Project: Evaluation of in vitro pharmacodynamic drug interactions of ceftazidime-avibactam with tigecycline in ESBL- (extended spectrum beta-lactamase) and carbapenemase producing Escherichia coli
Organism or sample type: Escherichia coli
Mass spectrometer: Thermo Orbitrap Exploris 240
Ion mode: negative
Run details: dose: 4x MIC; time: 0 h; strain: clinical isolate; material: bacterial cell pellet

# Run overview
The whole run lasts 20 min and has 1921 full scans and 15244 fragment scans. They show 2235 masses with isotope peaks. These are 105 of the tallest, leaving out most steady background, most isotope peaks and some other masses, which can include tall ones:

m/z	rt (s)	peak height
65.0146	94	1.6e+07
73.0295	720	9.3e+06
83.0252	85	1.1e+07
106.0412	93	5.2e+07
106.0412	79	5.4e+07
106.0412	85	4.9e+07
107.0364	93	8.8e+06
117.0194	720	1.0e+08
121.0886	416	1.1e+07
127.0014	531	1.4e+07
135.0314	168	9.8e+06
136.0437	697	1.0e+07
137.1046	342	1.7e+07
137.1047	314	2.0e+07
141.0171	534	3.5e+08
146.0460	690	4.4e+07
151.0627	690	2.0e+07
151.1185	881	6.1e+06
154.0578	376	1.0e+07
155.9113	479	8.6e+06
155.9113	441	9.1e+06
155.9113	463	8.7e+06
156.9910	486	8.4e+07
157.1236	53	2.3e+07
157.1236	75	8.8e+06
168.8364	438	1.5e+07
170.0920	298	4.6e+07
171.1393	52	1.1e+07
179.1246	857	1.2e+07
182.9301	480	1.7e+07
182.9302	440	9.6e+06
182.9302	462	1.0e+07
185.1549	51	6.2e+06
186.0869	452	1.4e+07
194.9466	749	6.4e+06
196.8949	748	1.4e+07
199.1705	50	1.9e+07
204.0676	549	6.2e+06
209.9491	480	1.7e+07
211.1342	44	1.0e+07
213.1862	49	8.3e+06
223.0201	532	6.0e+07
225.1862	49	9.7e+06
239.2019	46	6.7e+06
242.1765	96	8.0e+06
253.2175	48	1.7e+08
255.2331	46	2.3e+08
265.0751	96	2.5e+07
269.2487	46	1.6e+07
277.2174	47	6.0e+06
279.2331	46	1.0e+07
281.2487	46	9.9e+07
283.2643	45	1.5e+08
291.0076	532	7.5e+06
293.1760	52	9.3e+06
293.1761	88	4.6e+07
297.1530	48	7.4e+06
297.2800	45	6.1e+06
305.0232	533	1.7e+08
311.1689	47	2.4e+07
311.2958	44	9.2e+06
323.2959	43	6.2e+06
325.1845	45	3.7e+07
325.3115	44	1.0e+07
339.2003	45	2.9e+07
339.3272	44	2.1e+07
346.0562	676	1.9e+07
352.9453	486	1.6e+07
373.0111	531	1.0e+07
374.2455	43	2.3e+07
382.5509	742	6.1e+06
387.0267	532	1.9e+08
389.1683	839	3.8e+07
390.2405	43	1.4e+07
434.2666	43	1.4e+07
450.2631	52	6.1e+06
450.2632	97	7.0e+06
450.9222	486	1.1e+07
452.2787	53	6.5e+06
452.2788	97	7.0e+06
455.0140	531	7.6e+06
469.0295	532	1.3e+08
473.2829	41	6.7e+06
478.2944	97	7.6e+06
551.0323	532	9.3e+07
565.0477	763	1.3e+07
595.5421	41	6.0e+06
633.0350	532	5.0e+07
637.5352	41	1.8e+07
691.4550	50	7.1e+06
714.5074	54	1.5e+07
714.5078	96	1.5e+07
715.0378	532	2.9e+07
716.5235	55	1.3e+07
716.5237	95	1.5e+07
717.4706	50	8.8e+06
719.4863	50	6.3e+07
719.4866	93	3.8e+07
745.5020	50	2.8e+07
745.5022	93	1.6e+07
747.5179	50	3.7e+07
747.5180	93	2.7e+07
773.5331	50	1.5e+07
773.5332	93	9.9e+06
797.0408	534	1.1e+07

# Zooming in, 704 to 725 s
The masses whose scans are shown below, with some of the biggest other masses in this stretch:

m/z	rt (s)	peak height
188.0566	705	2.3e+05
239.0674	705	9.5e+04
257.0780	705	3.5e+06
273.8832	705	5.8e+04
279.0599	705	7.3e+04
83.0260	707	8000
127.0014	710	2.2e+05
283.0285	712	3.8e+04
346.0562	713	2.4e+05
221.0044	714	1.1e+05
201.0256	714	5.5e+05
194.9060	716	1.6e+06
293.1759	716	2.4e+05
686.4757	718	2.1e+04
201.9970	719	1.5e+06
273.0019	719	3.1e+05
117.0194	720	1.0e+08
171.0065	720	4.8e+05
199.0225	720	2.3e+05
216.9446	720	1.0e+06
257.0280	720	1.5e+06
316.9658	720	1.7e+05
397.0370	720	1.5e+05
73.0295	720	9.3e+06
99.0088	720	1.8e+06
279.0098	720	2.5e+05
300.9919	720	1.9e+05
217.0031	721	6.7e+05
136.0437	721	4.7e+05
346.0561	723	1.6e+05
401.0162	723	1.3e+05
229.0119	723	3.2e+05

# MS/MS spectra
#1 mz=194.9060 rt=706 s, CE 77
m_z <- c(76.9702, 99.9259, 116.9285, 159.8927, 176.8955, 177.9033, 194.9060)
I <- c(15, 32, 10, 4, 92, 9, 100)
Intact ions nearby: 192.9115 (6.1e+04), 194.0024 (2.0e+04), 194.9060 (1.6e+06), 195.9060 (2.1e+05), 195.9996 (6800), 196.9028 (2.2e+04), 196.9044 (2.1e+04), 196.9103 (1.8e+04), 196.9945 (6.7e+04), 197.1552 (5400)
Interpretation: Reads as inorganic or metal-containing ion. (p = 0.80)

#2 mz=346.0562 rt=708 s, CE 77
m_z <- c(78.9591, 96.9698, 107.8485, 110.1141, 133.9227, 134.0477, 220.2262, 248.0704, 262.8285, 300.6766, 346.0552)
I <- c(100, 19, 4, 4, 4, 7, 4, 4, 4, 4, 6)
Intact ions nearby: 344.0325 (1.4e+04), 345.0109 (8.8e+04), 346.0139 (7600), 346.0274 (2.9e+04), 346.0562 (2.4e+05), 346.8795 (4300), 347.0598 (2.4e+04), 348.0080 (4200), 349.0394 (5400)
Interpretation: Likely adenosine 5'-monophosphate, Nc1ncnc2c1ncn2C1OC(COP(=O)(O)O)C(O)C1O (C10H14N5O7P, [M-H]-). (p = 0.83). Likely class: Purine nucleotides.
Ranked candidates for C10H14N5O7P [M-H]-: adenosine 5'-monophosphate, Nc1ncnc2c1ncn2C1OC(COP(=O)(O)O)C(O)C1O: 83%; other: 17%
Peaks: 346.0552 C10H13N5O7P- (precursor); 134.0477 C5H4N5- deprotonated adenine; 96.9698 H2O4P- dihydrogen phosphate; 78.9591 O3P- metaphosphate

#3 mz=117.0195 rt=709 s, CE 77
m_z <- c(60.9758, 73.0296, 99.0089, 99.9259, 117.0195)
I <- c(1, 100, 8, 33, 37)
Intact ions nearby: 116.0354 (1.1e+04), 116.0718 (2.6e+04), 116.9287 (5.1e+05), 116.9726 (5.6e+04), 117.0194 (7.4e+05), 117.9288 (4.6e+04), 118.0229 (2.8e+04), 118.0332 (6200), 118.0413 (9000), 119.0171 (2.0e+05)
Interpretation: Tentatively Succinic acid, O=C(O)CCC(=O)O (C4H6O4, [M-H]-). (p = 0.60).
Ranked candidates for C4H6O4 [M-H]-: Succinic acid, O=C(O)CCC(=O)O: 60%; other: 40%
Peaks: 117.0195 C4H5O4- (precursor); 99.0089 C4H3O3- (loss of H2O); 73.0296 C3H5O2- (loss of CO2)

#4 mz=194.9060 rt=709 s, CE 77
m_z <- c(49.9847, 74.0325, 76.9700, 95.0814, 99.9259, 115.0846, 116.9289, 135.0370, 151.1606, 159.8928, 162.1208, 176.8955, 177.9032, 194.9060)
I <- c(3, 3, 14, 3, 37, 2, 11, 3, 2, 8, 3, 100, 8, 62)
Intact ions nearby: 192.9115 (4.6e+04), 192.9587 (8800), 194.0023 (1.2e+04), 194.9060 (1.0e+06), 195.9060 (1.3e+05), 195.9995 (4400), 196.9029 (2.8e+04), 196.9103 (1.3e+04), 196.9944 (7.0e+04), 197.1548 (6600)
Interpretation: Reads as inorganic or metal-containing ion. (p = 0.80)

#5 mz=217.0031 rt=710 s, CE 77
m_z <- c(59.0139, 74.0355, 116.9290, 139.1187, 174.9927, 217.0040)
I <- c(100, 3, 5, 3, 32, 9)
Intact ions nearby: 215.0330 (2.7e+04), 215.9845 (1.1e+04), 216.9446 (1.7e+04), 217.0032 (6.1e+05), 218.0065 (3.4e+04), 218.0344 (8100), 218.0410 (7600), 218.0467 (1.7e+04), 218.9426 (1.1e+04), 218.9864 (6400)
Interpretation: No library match. No formula scored well. Precursor loses C2H2O to 174.9927.

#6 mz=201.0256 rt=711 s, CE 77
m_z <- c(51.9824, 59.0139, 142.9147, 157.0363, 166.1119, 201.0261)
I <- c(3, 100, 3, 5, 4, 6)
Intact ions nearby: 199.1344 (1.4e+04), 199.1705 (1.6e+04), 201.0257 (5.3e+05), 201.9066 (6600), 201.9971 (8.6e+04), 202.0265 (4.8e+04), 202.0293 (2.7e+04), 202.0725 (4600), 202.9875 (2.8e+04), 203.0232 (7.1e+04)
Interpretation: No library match. Ranked ion formulas (unconfirmed): C5H13O4S2- 0.08.

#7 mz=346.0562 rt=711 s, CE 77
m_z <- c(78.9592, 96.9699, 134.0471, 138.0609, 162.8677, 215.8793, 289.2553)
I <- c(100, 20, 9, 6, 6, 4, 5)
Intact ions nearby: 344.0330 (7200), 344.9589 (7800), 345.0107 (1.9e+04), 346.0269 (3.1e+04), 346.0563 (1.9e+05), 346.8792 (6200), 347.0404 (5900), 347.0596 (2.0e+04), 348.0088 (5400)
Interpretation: Likely adenosine 5'-monophosphate, Nc1ncnc2c1ncn2C1OC(COP(=O)(O)O)C(O)C1O (C10H14N5O7P, [M-H]-). (p = 0.84).
Ranked candidates for C10H14N5O7P [M-H]-: adenosine 5'-monophosphate, Nc1ncnc2c1ncn2C1OC(COP(=O)(O)O)C(O)C1O: 84%; other: 16%
Peaks: 134.0471 C5H4N5- deprotonated adenine; 96.9699 H2O4P- dihydrogen phosphate; 78.9592 O3P- metaphosphate

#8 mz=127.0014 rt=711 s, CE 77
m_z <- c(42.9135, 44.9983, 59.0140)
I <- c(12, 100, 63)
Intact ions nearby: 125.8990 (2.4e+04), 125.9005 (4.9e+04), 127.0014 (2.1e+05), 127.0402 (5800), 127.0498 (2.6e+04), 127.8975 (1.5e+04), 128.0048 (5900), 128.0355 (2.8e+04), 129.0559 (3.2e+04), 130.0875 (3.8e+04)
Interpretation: Probably not a sample metabolite as such: salt cluster ion, C3H4O4Na-. (p = 0.97)

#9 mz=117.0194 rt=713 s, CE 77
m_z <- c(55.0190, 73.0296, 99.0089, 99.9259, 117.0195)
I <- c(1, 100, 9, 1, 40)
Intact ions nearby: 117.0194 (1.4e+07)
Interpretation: [M-H]- of C4H6O4; a weak lead is Succinic acid, O=C(O)CCC(=O)O or something close to it. (p = 0.62).
Ranked candidates for C4H6O4 [M-H]-: Succinic acid, O=C(O)CCC(=O)O: 44%; other: 56%
Peaks: 117.0195 C4H5O4- (precursor); 99.0089 C4H3O3- (loss of H2O); 73.0296 C3H5O2- (loss of CO2)

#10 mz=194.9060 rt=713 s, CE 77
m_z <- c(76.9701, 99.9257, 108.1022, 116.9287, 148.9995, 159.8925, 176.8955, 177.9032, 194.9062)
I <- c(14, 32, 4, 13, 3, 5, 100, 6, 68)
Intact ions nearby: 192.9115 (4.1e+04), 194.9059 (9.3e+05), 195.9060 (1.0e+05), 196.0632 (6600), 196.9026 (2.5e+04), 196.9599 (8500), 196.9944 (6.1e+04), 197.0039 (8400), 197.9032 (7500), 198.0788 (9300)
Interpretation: Reads as inorganic or metal-containing ion. (p = 0.80)

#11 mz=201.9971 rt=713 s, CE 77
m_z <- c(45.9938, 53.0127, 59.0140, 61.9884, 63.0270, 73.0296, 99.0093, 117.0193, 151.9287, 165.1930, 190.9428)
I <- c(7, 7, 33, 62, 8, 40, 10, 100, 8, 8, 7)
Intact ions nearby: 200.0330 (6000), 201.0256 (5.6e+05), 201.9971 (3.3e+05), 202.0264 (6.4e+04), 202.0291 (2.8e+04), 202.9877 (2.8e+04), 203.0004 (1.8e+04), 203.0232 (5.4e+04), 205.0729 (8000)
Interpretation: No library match. No formula scored well.

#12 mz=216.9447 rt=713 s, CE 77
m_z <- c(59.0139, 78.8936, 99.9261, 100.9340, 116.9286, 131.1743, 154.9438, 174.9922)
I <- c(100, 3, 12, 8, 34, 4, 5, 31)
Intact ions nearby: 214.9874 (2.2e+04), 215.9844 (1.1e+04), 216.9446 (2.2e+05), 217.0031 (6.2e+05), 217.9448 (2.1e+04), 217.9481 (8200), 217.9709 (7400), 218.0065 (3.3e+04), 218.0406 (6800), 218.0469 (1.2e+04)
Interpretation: Reads as inorganic or metal-containing ion. A better scan would help confirm this. (p = 0.78) The spectrum may be mixed.

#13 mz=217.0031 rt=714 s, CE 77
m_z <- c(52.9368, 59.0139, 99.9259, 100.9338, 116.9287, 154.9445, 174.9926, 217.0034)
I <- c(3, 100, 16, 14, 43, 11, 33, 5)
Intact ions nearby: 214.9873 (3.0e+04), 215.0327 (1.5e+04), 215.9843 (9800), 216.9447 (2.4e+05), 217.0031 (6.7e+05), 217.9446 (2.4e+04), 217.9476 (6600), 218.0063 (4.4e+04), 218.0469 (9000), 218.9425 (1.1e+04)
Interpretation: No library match. No formula scored well. Precursor loses C2H2O to 174.9926.

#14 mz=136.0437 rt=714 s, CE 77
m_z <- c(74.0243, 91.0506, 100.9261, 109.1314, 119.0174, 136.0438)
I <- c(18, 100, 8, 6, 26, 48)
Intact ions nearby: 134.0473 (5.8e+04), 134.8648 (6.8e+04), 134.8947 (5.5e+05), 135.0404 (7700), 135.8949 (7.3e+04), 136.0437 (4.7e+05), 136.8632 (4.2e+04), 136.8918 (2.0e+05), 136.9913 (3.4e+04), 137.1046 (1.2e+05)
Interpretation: Best ion formula, uncertain: C4H10NO2S-.

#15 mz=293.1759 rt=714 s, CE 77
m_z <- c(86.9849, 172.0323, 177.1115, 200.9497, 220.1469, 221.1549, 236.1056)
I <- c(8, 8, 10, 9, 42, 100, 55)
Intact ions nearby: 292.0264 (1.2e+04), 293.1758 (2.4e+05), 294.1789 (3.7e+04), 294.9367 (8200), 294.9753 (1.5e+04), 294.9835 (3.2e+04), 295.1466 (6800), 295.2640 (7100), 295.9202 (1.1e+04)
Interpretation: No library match. Ranked ion formulas (unconfirmed): C17H25O4- 0.89.

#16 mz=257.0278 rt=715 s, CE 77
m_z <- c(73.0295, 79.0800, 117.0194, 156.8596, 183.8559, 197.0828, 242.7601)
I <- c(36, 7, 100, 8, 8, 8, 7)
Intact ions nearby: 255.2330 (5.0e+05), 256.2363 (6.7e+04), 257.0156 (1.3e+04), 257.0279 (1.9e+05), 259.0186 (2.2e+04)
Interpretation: Elutes with scan 3, and the two masses fit one molecule, C4H6O4, as [M-H]- there and [2M+Na-2H]- here. From this scan alone: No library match. No formula scored well.

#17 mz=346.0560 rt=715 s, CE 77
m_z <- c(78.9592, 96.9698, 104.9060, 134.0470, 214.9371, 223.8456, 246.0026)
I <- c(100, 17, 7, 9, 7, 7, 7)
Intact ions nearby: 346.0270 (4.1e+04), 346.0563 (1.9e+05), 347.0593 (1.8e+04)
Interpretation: Likely adenosine 5'-monophosphate, Nc1ncnc2c1ncn2C1OC(COP(=O)(O)O)C(O)C1O (C10H14N5O7P, [M-H]-). (p = 0.83).
Ranked candidates for C10H14N5O7P [M-H]-: adenosine 5'-monophosphate, Nc1ncnc2c1ncn2C1OC(COP(=O)(O)O)C(O)C1O: 83%; other: 17%
Peaks: 96.9698 H2O4P- dihydrogen phosphate; 78.9592 O3P- metaphosphate

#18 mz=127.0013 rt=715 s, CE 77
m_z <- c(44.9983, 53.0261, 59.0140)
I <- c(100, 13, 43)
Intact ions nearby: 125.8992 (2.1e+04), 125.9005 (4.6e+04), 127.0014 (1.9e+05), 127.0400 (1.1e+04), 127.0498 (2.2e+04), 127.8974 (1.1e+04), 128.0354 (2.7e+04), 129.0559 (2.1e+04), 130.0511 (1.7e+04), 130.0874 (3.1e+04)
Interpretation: Probably not a sample metabolite as such: salt cluster ion, C3H4O4Na-. A better scan would help confirm this. (p = 0.95)

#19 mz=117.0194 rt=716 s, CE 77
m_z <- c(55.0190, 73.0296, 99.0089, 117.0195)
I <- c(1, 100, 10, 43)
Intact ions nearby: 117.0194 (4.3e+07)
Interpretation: [M-H]- of C4H6O4; a weak lead is Succinic acid, O=C(O)CCC(=O)O or something close to it. (p = 0.62).
Ranked candidates for C4H6O4 [M-H]-: Succinic acid, O=C(O)CCC(=O)O: 44%; other: 56%
Peaks: 117.0195 C4H5O4- (precursor); 99.0089 C4H3O3- (loss of H2O); 73.0296 C3H5O2- (loss of CO2)

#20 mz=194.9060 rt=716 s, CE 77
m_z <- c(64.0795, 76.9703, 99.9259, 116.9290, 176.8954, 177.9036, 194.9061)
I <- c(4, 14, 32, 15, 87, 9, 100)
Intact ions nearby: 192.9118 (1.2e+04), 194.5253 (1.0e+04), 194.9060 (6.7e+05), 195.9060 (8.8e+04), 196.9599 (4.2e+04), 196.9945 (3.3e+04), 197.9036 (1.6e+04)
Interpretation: Reads as inorganic or metal-containing ion. (p = 0.80)

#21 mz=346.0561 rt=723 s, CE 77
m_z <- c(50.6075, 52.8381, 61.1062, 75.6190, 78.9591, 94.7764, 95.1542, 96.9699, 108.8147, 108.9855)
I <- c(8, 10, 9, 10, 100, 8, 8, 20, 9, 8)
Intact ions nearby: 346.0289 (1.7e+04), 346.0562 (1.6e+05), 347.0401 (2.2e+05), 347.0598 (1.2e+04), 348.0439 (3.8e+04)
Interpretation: [M-H]- of C10H14N5O7P; a weak lead is adenosine 5'-monophosphate, Nc1ncnc2c1ncn2C1OC(COP(=O)(O)O)C(O)C1O or something close to it. (p = 0.52).
Peaks: 96.9699 H2O4P-; 78.9591 O3P-

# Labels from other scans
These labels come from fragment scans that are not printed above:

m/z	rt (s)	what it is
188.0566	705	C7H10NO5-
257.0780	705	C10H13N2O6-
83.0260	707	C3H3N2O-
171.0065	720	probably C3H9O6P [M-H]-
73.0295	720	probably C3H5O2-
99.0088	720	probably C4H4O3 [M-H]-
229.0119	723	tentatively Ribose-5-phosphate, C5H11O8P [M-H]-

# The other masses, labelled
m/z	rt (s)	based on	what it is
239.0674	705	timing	probably [M-H-H2O]- of the molecule that gives 257.0780 (C10H14N2O6)
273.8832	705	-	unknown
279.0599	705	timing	probably [M+Na-2H]- of the molecule that gives 257.0780 (C10H14N2O6)
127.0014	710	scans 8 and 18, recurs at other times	probably a salt cluster ion (perhaps background, or a peak's tail)
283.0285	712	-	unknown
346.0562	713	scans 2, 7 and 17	likely adenosine 5'-monophosphate, C10H14N5O7P [M-H]-
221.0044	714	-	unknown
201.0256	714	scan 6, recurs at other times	unknown (perhaps background, or a peak's tail)
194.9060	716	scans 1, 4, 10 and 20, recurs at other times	probably an inorganic or metal-containing ion (perhaps background, or a peak's tail)
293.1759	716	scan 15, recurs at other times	unknown (perhaps background, or a peak's tail)
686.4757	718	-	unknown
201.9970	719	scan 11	unknown
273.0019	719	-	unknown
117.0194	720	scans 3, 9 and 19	tentatively Succinic acid, C4H6O4 [M-H]-
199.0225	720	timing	probably [M-H+CH3COONa]- of the molecule that gives 117.0194 (tentatively Succinic acid)
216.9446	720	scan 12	probably an inorganic or metal-containing ion
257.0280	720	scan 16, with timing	probably [2M+Na-2H]- of the molecule that gives 117.0194 (tentatively Succinic acid)
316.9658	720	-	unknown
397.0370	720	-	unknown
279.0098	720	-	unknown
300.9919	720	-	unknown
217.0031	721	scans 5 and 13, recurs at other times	unknown (perhaps background, or a peak's tail)
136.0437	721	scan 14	tentatively C4H10NO2S-
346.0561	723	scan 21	tentatively adenosine 5'-monophosphate or an isomer, C10H14N5O7P [M-H]-
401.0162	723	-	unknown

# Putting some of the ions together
- At 705 s, 3 masses probably come from one molecule, C10H14N2O6: 257.0780 [M-H]-, 279.0599 [M+Na-2H]- and 239.0674 [M-H-H2O]-.
- At 720 s, 3 masses probably come from one molecule, tentatively Succinic acid (C4H6O4): 117.0194 [M-H]-, 199.0225 [M-H+CH3COONa]- and 257.0280 [2M+Na-2H]-.